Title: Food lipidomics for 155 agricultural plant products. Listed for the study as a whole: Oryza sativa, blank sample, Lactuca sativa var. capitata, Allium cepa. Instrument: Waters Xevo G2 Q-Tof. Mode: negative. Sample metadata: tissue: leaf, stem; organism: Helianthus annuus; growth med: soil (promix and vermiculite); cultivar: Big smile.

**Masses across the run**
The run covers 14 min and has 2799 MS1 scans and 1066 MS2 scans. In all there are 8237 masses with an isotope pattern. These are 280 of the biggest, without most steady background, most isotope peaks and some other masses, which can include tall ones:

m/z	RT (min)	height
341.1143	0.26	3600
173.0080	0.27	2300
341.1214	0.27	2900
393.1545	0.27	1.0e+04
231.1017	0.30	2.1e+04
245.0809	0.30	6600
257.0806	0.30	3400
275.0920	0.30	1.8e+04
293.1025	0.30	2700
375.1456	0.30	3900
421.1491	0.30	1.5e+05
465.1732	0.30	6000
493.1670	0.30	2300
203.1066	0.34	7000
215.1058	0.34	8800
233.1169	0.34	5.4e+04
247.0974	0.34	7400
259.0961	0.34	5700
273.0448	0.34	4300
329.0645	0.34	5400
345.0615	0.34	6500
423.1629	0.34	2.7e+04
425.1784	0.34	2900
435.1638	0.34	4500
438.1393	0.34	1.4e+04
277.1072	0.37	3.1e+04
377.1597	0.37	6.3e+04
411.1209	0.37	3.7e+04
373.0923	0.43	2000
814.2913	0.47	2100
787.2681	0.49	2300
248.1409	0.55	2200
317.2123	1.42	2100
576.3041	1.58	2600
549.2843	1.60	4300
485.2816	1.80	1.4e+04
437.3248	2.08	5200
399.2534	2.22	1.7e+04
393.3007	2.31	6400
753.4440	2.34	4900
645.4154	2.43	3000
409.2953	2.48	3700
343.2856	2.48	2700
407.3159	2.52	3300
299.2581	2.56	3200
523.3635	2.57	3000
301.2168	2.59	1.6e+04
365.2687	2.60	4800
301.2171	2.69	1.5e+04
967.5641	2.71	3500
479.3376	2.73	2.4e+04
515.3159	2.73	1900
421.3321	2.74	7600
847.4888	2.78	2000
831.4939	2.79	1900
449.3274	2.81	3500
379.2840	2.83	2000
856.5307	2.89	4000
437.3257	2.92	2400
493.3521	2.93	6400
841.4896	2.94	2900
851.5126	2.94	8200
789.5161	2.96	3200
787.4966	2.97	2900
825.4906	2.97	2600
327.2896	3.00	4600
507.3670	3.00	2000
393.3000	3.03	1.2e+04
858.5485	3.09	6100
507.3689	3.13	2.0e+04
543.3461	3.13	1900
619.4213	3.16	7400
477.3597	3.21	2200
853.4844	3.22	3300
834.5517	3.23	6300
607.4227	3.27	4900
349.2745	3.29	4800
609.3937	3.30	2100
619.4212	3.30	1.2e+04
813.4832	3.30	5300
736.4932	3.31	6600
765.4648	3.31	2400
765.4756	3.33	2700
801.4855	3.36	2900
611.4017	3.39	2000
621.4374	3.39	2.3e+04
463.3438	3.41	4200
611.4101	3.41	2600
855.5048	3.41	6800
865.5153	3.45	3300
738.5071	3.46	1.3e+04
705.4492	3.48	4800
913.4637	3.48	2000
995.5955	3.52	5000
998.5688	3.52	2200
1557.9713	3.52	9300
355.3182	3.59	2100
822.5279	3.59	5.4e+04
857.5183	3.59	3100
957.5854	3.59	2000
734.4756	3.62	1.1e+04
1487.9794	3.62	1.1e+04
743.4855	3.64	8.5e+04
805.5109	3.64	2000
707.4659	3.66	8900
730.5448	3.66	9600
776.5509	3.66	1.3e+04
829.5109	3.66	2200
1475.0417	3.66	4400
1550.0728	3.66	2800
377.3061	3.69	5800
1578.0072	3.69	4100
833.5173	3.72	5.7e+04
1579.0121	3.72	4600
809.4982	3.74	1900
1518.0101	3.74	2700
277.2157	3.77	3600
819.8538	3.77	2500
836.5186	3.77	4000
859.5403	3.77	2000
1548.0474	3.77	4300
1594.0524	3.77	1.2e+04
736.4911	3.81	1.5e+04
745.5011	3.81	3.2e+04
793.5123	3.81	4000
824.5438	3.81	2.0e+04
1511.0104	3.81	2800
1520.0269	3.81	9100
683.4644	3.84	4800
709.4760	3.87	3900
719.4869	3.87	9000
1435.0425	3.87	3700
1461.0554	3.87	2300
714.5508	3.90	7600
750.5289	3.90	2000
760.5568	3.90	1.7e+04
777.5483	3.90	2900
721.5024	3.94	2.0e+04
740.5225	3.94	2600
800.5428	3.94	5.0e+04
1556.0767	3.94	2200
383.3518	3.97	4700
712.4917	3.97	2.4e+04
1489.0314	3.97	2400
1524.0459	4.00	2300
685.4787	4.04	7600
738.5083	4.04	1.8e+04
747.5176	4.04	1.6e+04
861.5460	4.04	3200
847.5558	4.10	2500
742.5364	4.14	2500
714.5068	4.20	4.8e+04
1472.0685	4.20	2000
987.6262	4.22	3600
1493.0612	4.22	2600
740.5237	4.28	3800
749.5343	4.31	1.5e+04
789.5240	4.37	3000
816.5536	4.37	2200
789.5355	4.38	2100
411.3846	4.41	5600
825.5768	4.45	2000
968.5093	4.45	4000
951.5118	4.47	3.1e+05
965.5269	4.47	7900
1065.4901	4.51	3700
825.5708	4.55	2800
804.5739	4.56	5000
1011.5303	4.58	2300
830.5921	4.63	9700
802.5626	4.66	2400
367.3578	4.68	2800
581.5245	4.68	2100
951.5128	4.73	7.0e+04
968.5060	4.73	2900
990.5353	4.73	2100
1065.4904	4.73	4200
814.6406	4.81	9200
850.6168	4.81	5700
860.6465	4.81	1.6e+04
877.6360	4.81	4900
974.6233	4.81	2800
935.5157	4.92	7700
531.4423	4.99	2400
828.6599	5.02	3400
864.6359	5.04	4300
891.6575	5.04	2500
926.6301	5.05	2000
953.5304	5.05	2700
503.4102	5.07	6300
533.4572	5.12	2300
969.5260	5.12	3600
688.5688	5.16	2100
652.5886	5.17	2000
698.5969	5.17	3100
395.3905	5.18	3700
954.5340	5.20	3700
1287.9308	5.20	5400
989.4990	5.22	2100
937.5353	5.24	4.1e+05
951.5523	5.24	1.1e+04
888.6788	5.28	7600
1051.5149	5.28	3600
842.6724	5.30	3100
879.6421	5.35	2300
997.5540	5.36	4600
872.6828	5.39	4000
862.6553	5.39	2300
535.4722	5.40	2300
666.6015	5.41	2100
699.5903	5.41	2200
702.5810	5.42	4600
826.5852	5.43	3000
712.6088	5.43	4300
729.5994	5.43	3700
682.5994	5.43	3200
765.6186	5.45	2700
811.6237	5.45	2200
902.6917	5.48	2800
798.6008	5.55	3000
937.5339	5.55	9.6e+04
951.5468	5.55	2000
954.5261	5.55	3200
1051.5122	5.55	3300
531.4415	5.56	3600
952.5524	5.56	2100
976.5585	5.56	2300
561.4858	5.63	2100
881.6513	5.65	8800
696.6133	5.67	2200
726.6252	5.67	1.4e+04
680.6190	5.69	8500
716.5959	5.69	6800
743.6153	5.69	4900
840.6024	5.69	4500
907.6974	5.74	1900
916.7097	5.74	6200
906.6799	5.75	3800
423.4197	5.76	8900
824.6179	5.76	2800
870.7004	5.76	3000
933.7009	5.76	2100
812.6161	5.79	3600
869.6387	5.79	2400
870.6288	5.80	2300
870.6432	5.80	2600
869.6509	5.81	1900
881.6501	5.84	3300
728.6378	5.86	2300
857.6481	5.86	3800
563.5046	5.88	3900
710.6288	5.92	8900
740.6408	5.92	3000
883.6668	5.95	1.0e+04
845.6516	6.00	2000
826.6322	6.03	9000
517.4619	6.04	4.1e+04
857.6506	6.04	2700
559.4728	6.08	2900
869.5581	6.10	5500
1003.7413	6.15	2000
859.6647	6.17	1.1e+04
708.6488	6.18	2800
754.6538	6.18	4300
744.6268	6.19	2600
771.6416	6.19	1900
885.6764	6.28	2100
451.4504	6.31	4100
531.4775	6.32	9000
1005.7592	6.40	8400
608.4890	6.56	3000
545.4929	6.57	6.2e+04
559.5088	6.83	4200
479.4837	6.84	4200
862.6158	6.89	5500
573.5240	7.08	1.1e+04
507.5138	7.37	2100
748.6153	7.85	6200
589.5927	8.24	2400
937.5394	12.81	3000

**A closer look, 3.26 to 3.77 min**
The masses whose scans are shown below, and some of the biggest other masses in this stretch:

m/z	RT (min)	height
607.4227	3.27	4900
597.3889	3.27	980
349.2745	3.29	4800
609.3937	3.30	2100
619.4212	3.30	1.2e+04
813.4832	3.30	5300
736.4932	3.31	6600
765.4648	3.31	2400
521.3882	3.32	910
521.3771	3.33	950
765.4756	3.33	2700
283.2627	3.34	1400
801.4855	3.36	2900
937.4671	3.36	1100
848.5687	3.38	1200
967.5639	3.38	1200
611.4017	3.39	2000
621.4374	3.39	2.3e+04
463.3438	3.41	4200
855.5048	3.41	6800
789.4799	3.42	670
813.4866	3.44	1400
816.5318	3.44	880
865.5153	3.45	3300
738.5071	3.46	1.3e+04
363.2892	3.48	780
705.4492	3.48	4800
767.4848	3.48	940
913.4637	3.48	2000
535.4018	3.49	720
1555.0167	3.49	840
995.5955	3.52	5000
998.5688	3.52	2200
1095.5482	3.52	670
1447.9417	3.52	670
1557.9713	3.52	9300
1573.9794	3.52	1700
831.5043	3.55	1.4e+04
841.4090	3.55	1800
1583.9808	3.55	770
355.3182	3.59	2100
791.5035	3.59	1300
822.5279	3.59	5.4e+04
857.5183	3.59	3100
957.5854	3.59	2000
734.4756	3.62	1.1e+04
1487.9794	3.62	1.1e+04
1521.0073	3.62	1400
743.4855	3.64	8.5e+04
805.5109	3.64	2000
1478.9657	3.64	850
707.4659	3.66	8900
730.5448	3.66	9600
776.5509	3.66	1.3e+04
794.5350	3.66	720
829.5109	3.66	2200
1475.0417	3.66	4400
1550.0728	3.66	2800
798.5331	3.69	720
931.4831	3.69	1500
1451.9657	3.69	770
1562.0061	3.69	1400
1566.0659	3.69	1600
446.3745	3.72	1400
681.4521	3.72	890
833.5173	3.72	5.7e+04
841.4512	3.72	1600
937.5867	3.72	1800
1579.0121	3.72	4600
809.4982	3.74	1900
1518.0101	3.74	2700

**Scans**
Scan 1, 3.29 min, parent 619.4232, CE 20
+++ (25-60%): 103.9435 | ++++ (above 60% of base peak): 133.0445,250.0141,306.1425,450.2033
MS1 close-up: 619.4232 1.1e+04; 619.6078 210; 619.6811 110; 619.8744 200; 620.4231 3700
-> Ion formula probably C36H59O8-. A better scan would help confirm this. Much of the strong signal is not assigned to this ion.

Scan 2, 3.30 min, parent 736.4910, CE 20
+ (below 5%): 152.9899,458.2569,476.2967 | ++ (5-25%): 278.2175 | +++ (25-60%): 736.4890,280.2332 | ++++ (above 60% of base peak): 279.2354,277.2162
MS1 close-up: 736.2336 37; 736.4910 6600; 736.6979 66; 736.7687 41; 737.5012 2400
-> Ion formula C41H71NO8P-; adduct and structure open.

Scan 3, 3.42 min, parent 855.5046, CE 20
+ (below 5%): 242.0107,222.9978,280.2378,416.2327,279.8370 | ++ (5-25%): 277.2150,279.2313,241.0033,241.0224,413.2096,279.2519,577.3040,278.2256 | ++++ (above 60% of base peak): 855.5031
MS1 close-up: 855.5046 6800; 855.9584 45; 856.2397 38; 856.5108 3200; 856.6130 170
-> Tentatively the lipid PI 36:5 (C45H77O13P, [M-H]-).
Peaks: 277.2150 C18H29O2-; 278.2256 C18H30O2-•; 279.2313 C18H31O2-; 577.3040 C31H45O10-; 855.5031 C45H76O13P- (precursor)

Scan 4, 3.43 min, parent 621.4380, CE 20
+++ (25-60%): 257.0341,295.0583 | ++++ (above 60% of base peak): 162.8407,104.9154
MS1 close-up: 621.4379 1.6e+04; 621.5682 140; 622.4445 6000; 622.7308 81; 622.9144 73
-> Ion formula probably C36H61O8-. Much of the strong signal is not assigned to this ion.

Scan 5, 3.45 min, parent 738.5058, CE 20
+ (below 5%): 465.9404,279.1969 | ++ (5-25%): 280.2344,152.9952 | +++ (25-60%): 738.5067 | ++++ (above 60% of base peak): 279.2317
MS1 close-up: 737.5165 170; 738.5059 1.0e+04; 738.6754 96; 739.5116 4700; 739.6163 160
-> Likely formula C41H74NO8P ([M-H]-, ion C41H73NO8P-).
Peaks: 152.9952 C3H6O5P-; 279.2317 C18H31O2-; 738.5067 C41H73NO8P- (precursor)

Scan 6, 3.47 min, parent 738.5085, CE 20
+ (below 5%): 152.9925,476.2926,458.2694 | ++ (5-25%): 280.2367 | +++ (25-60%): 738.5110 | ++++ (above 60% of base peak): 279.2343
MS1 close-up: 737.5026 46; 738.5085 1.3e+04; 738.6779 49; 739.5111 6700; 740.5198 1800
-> Likely formula C41H74NO8P ([M-H]-, ion C41H73NO8P-). Class: Glycerophospholipids.
Peaks: 279.2343 C18H31O2-; 738.5110 C41H73NO8P- (precursor)

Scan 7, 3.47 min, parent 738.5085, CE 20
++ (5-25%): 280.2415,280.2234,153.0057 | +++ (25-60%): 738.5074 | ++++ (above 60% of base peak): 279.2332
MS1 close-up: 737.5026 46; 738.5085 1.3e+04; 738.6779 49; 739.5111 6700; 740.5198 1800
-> Likely formula C41H74NO8P ([M-H]-, ion C41H73NO8P-).
Peaks: 279.2332 C18H31O2-; 738.5074 C41H73NO8P- (precursor)

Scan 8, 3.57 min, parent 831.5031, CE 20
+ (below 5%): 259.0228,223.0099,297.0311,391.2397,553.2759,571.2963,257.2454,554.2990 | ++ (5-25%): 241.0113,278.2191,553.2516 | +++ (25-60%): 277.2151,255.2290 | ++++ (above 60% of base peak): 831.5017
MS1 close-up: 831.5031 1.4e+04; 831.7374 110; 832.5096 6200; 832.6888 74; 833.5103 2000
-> Likely formula C43H77O13P ([M-H]-, ion C43H76O13P-). Class: Glycerophospholipids.
Peaks: 223.0099 C6H7O9-; 241.0113 C6H10O8P-; 277.2151 C18H29O2-; 297.0311 C16H10O4P-; 553.2759 C25H46O11P-; 831.5017 C43H76O13P- (precursor)

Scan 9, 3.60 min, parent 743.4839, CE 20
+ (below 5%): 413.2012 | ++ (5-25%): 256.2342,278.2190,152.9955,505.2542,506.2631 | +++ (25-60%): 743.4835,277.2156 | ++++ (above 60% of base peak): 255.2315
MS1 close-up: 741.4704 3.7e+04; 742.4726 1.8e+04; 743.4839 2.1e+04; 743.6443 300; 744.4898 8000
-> [M-H]- of PG 16:0_18:3, C40H73O10P (rule-based lipid annotation). Double-bond positions are not determined.
Peaks: 152.9955 C3H6O5P-; 255.2315 C16H31O2-; 277.2156 C18H29O2-; 505.2542 C24H42O9P-; 743.4835 C40H72O10P- (precursor)

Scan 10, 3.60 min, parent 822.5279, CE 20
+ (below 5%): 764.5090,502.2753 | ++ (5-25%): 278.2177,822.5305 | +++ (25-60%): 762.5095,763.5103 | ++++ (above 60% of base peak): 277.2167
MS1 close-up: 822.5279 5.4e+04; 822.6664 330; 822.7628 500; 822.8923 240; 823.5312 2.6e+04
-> Fragments are those of a phosphatidylcholine. Mass fits PC 18:3_18:3, C44H76NO8P, as [M+HCOO]-.
Peaks: 277.2167 C18H29O2-; 762.5095 C43H73NO8P-; 822.5305 C45H77NO10P- (precursor)

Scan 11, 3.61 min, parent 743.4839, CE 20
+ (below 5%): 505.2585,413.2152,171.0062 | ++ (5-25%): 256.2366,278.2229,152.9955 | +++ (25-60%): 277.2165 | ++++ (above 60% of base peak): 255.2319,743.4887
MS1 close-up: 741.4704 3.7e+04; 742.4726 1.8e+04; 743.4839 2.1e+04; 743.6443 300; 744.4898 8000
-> phosphatidylglycerol (or its isomer BMP); PG 16:0_18:3; C40H73O10P; [M-H]-.
Peaks: 152.9955 C3H6O5P-; 255.2319 C16H31O2-; 277.2165 C18H29O2-; 278.2229 C18H30O2-•; 505.2585 C24H42O9P-; 743.4887 C40H72O10P- (precursor)

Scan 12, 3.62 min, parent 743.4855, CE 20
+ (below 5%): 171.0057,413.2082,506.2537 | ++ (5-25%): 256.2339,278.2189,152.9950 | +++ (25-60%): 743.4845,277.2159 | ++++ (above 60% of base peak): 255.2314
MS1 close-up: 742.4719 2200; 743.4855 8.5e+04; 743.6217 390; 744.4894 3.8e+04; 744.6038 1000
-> PG 16:0_18:3, C40H73O10P, [M-H]-; phosphatidylglycerol (or its isomer BMP) by its class-specific fragments.
Peaks: 152.9950 C3H6O5P-; 171.0057 C3H8O6P-; 255.2314 C16H31O2-; 277.2159 C18H29O2-; 413.2082 C21H34O6P-; 743.4845 C40H72O10P- (precursor)

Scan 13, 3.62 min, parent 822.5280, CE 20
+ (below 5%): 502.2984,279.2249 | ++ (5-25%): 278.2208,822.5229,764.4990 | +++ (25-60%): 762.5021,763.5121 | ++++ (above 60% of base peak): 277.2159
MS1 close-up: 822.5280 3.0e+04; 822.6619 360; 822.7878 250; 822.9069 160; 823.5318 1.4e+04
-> [M+HCOO]- of PC 18:3_18:3, C44H76NO8P (rule-based lipid annotation).
Peaks: 277.2159 C18H29O2-; 762.5021 C43H73NO8P-; 763.5121 C43H74NO8P-•; 822.5229 C45H77NO10P- (precursor)

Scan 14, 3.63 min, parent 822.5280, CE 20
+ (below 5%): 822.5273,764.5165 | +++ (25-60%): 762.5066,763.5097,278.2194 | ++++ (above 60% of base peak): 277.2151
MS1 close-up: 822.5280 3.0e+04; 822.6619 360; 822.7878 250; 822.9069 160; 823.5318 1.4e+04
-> Lipid: PC 18:3_18:3 (C44H76NO8P, [M+HCOO]-).
Peaks: 277.2151 C18H29O2-; 762.5066 C43H73NO8P-; 763.5097 C43H74NO8P-•; 764.5165 C43H75NO8P-; 822.5273 C45H77NO10P- (precursor)

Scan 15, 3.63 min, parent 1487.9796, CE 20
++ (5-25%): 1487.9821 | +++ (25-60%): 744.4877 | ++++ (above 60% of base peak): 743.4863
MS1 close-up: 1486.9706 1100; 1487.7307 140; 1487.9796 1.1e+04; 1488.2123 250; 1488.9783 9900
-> Appears at about the same time as scan 9, and the two masses fit one molecule, C40H73O10P, as [M-H]- there and [2M-H]- here. So this ion is probably C80H145O20P2-.

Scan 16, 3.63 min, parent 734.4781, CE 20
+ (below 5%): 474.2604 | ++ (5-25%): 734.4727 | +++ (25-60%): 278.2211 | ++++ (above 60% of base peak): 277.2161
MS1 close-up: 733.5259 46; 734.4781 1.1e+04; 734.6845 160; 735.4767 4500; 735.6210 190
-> [M-H]- of PE 18:3_18:3, C41H70NO8P (rule-based lipid annotation).
Peaks: 277.2161 C18H29O2-; 734.4727 C41H69NO8P- (precursor)

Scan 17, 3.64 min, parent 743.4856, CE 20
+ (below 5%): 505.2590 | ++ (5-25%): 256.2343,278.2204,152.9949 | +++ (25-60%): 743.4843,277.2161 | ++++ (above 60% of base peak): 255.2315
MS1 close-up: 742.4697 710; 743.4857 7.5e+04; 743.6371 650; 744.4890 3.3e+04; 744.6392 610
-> PG 16:0_18:3, C40H73O10P, [M-H]-; phosphatidylglycerol (or its isomer BMP) by its class-specific fragments.
Peaks: 152.9949 C3H6O5P-; 255.2315 C16H31O2-; 277.2161 C18H29O2-; 505.2590 C24H42O9P-; 743.4843 C40H72O10P- (precursor)

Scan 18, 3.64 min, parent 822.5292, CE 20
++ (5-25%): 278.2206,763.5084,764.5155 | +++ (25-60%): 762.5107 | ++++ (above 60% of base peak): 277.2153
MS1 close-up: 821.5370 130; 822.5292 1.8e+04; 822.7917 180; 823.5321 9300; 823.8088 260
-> Level 3: PC 18:3_18:3 | C44H76NO8P | [M+HCOO]-.
Peaks: 277.2153 C18H29O2-; 763.5084 C43H74NO8P-•

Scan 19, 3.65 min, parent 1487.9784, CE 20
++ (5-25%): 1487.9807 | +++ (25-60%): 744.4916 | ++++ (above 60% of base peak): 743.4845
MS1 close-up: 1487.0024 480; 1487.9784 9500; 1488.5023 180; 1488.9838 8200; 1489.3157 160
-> Appears at about the same time as scan 9, and together they fit one molecule, C40H73O10P, as [M-H]- there and [2M-H]- here. That would make the ion C80H145O20P2-.

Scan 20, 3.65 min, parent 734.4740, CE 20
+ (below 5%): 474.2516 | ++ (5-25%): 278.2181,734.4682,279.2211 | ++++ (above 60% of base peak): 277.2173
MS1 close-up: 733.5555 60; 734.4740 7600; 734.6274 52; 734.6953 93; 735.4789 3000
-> Lipid: PE 18:3_18:3 (C41H70NO8P, [M-H]-).
Peaks: 277.2173 C18H29O2-; 734.4682 C41H69NO8P- (precursor)

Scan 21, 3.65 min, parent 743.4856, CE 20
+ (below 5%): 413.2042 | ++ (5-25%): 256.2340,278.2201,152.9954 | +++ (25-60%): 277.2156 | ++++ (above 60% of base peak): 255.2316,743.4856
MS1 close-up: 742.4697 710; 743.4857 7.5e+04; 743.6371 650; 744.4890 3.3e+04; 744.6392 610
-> Lipid: PG 16:0_18:3 (C40H73O10P, [M-H]-).
Peaks: 152.9954 C3H6O5P-; 255.2316 C16H31O2-; 277.2156 C18H29O2-; 743.4856 C40H72O10P- (precursor)

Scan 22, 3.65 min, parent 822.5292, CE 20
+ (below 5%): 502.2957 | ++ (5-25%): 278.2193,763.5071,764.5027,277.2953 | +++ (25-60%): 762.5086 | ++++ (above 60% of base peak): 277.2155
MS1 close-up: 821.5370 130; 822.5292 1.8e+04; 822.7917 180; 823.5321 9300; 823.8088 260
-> Level 3: PC 18:3_18:3 | C44H76NO8P | [M+HCOO]-. Chain lengths come from the fragments; sn-positions and double-bond positions are open.
Peaks: 277.2155 C18H29O2-; 762.5086 C43H73NO8P-

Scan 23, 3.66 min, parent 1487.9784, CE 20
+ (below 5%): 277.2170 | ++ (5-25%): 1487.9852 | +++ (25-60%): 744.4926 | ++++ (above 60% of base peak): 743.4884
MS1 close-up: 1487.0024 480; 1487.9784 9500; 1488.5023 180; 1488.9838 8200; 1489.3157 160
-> Comes out with scan 9, and the two masses fit one molecule, C40H73O10P, as [M-H]- there and [2M-H]- here. So this ion is probably C80H145O20P2-.

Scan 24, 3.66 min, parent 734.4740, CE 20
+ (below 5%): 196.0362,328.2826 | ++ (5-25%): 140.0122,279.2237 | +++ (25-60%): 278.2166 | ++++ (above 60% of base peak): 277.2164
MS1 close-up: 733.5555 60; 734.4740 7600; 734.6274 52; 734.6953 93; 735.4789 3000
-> Lipid: PE 18:3_18:3 (C41H70NO8P, [M-H]-).
Peaks: 140.0122 C2H7NO4P-; 277.2164 C18H29O2-

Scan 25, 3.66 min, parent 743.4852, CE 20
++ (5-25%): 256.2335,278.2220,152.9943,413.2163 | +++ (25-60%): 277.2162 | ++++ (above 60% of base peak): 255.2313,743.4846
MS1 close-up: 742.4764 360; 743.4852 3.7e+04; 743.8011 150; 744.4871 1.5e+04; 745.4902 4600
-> PG 16:0_18:3, C40H73O10P, [M-H]-; phosphatidylglycerol (or its isomer BMP) by its class-specific fragments.
Peaks: 152.9943 C3H6O5P-; 255.2313 C16H31O2-; 277.2162 C18H29O2-; 743.4846 C40H72O10P- (precursor)

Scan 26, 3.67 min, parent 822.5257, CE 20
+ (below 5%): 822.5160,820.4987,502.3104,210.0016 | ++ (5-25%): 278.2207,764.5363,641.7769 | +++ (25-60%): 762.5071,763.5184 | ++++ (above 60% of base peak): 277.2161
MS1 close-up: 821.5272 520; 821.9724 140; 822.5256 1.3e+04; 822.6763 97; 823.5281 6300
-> [M+HCOO]- of PC 18:3_18:3, C44H76NO8P (rule-based lipid annotation). Chain lengths come from the fragments; sn-positions and double-bond positions are open.
Peaks: 277.2161 C18H29O2-; 762.5071 C43H73NO8P-

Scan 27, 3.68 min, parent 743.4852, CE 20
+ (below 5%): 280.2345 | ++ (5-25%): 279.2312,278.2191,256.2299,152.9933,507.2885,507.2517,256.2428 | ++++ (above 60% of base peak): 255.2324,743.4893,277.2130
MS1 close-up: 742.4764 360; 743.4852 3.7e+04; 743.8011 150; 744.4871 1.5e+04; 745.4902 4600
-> Ion formula C40H72O10P-; adduct and structure open. Class: Glycerophospholipids. A better scan would help confirm this.
Peaks: 255.2324 C16H31O2-; 279.2312 C18H31O2-; 743.4893 C40H72O10P- (precursor)

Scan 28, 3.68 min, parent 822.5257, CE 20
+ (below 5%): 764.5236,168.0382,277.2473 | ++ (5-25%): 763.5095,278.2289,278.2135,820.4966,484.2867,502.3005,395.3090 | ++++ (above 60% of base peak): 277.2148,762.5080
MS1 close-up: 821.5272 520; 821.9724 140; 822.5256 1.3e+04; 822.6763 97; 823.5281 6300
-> Fragments are those of a phosphatidylcholine. Mass fits PC 18:3_18:3, C44H76NO8P, as [M+HCOO]-.
Peaks: 277.2148 C18H29O2-; 278.2135 C17H28NO2-; 762.5080 C43H73NO8P-; 764.5236 C43H75NO8P-

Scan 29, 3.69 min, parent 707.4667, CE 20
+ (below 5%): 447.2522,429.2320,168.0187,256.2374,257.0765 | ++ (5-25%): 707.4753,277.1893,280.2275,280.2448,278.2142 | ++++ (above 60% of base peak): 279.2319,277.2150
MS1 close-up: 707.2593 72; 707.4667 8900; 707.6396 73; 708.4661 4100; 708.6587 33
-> Likely formula C40H69O8P ([M-H]-, ion C40H68O8P-). Class: Glycerophospholipids.
Peaks: 277.2150 C18H29O2-; 279.2319 C18H31O2-; 447.2522 C22H40O7P-
Structure candidates for C40H69O8P [M-H]-, most likely first: CCCCCC=CCC=CCC=CCCCCC(=O)OCC(COP(=O)(O)OC)OC(=O)CCCCCCCC=CCC=CCCCCC (in silico) (16%); other (84%)

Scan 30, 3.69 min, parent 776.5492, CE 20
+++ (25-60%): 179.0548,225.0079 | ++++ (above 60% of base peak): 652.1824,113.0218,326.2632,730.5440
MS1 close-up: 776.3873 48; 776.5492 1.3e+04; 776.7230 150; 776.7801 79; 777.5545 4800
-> Ion formula probably C41H78NO12-.
Peaks: 179.0548 C6H11O6-; 326.2632 C23H34O-•; 730.5440 C40H76NO10-

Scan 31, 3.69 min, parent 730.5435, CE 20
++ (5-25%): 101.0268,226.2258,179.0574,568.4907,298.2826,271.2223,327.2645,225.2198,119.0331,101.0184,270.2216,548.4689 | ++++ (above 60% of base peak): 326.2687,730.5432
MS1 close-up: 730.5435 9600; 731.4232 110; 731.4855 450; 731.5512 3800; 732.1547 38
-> Appears at about the same time as scan 30, which has this ion among its fragments, so it may be a piece formed before the scan. Going by this scan only: Likely the lipid HexCer 34:1;O4 (C40H77NO10, [M-H]-).
Peaks: 179.0574 C9H9NO3-•; 270.2216 C19H28N-; 326.2687 C19H36NO3-; 548.4689 C34H62NO4-; 568.4907 C34H66NO5-; 730.5432 C40H76NO10- (precursor)

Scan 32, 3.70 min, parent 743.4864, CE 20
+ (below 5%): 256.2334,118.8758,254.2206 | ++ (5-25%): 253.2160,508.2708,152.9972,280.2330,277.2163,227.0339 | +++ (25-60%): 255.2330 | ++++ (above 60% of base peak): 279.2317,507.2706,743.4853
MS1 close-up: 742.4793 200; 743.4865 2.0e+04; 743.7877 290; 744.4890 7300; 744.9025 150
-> Ion formula C40H72O10P-; adduct and structure open. Class: Glycerophospholipids.
Peaks: 253.2160 C16H29O2-; 255.2330 C16H31O2-; 277.2163 C18H29O2-; 279.2317 C18H31O2-; 507.2706 C24H44O9P-; 743.4853 C40H72O10P- (precursor)

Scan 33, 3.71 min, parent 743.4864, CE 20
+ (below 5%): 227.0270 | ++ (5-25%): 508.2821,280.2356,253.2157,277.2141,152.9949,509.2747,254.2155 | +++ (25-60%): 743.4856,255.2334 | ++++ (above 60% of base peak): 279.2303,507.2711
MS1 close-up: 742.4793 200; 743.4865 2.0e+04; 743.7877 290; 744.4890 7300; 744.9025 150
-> Level 3: PG 34:3 | C40H73O10P | [M-H]-.
Peaks: 152.9949 C3H6O5P-; 253.2157 C16H29O2-; 255.2334 C16H31O2-; 279.2303 C18H31O2-; 507.2711 C24H44O9P-; 743.4856 C40H72O10P- (precursor)

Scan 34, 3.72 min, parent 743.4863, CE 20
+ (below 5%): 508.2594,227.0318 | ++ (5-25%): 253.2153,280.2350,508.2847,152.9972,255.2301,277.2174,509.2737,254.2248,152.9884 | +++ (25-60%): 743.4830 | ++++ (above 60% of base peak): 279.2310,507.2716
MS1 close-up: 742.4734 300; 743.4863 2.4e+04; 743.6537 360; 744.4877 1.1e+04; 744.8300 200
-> Level 3: PG 34:3 | C40H73O10P | [M-H]-.
Peaks: 253.2153 C16H29O2-; 277.2174 C18H29O2-; 279.2310 C18H31O2-; 507.2716 C24H44O9P-; 743.4830 C40H72O10P- (precursor)

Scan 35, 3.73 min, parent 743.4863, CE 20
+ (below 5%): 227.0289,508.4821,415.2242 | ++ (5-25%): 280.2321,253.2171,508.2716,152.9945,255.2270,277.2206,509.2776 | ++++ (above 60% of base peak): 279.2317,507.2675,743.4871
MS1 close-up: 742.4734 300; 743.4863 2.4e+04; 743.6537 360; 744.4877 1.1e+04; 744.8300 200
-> Lipid: PG 16:1_18:2 (C40H73O10P, [M-H]-).
Peaks: 152.9945 C3H6O5P-; 253.2171 C16H29O2-; 279.2317 C18H31O2-; 743.4871 C40H72O10P- (precursor)

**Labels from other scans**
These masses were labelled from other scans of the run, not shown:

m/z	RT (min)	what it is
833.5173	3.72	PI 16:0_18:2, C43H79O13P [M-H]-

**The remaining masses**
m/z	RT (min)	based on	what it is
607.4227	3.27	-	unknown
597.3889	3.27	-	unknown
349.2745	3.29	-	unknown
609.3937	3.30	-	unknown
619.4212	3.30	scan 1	tentatively C36H59O8- (the spectrum may be mixed)
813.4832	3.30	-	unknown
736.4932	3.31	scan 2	probably C41H71NO8P-
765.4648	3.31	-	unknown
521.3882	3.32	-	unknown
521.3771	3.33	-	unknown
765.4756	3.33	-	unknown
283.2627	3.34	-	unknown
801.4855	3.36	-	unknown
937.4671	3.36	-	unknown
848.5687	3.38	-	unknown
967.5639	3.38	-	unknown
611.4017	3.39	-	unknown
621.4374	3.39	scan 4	tentatively C36H61O8- (the spectrum may be mixed)
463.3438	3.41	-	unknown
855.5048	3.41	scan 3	tentatively PI 36:5, C45H77O13P [M-H]-
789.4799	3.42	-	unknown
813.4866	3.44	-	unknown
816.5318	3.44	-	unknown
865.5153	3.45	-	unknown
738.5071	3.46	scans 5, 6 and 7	probably C41H74NO8P [M-H]-
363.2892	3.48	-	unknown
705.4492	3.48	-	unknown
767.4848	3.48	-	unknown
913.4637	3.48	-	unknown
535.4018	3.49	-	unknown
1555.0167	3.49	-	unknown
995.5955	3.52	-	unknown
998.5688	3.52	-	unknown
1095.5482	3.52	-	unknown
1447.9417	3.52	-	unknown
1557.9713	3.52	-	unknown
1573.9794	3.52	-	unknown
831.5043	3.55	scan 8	probably C43H77O13P [M-H]-
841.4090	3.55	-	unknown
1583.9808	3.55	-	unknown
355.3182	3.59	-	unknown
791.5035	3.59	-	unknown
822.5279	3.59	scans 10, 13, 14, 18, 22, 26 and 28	PC 18:3_18:3, C44H76NO8P [M+HCOO]-
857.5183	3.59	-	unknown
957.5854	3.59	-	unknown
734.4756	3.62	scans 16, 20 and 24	PE 18:3_18:3, C41H70NO8P [M-H]-
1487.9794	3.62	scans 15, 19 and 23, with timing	probably [2M-H]- of the molecule that gives 743.4855 (PG 16:0_18:3 or its isomer BMP)
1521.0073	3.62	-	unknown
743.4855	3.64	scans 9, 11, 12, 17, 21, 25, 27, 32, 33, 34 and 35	PG 16:0_18:3 or its isomer BMP, C40H73O10P [M-H]-
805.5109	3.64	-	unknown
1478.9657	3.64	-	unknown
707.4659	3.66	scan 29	probably C40H69O8P [M-H]-
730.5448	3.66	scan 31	likely HexCer 34:1;O4, C40H77NO10 [M-H]-
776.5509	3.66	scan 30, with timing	probably [M+HCOO]- of the molecule that gives 730.5448 (likely HexCer 34:1;O4)
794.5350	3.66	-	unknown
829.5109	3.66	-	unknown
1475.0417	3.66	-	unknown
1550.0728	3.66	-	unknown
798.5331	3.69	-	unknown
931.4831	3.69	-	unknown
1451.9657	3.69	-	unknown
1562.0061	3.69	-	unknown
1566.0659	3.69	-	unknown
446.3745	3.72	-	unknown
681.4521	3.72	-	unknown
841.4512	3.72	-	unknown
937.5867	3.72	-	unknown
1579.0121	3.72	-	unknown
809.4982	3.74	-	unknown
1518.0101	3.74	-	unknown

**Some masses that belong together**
- At 3.64 min, 2 masses probably come from one molecule, PG 16:0_18:3 or its isomer BMP (C40H73O10P): 743.4855 [M-H]- and 1487.9794 [2M-H]-.
- At 3.66 min, 2 masses probably come from one molecule, likely HexCer 34:1;O4 (C40H77NO10): 730.5448 [M-H]- and 776.5509 [M+HCOO]-.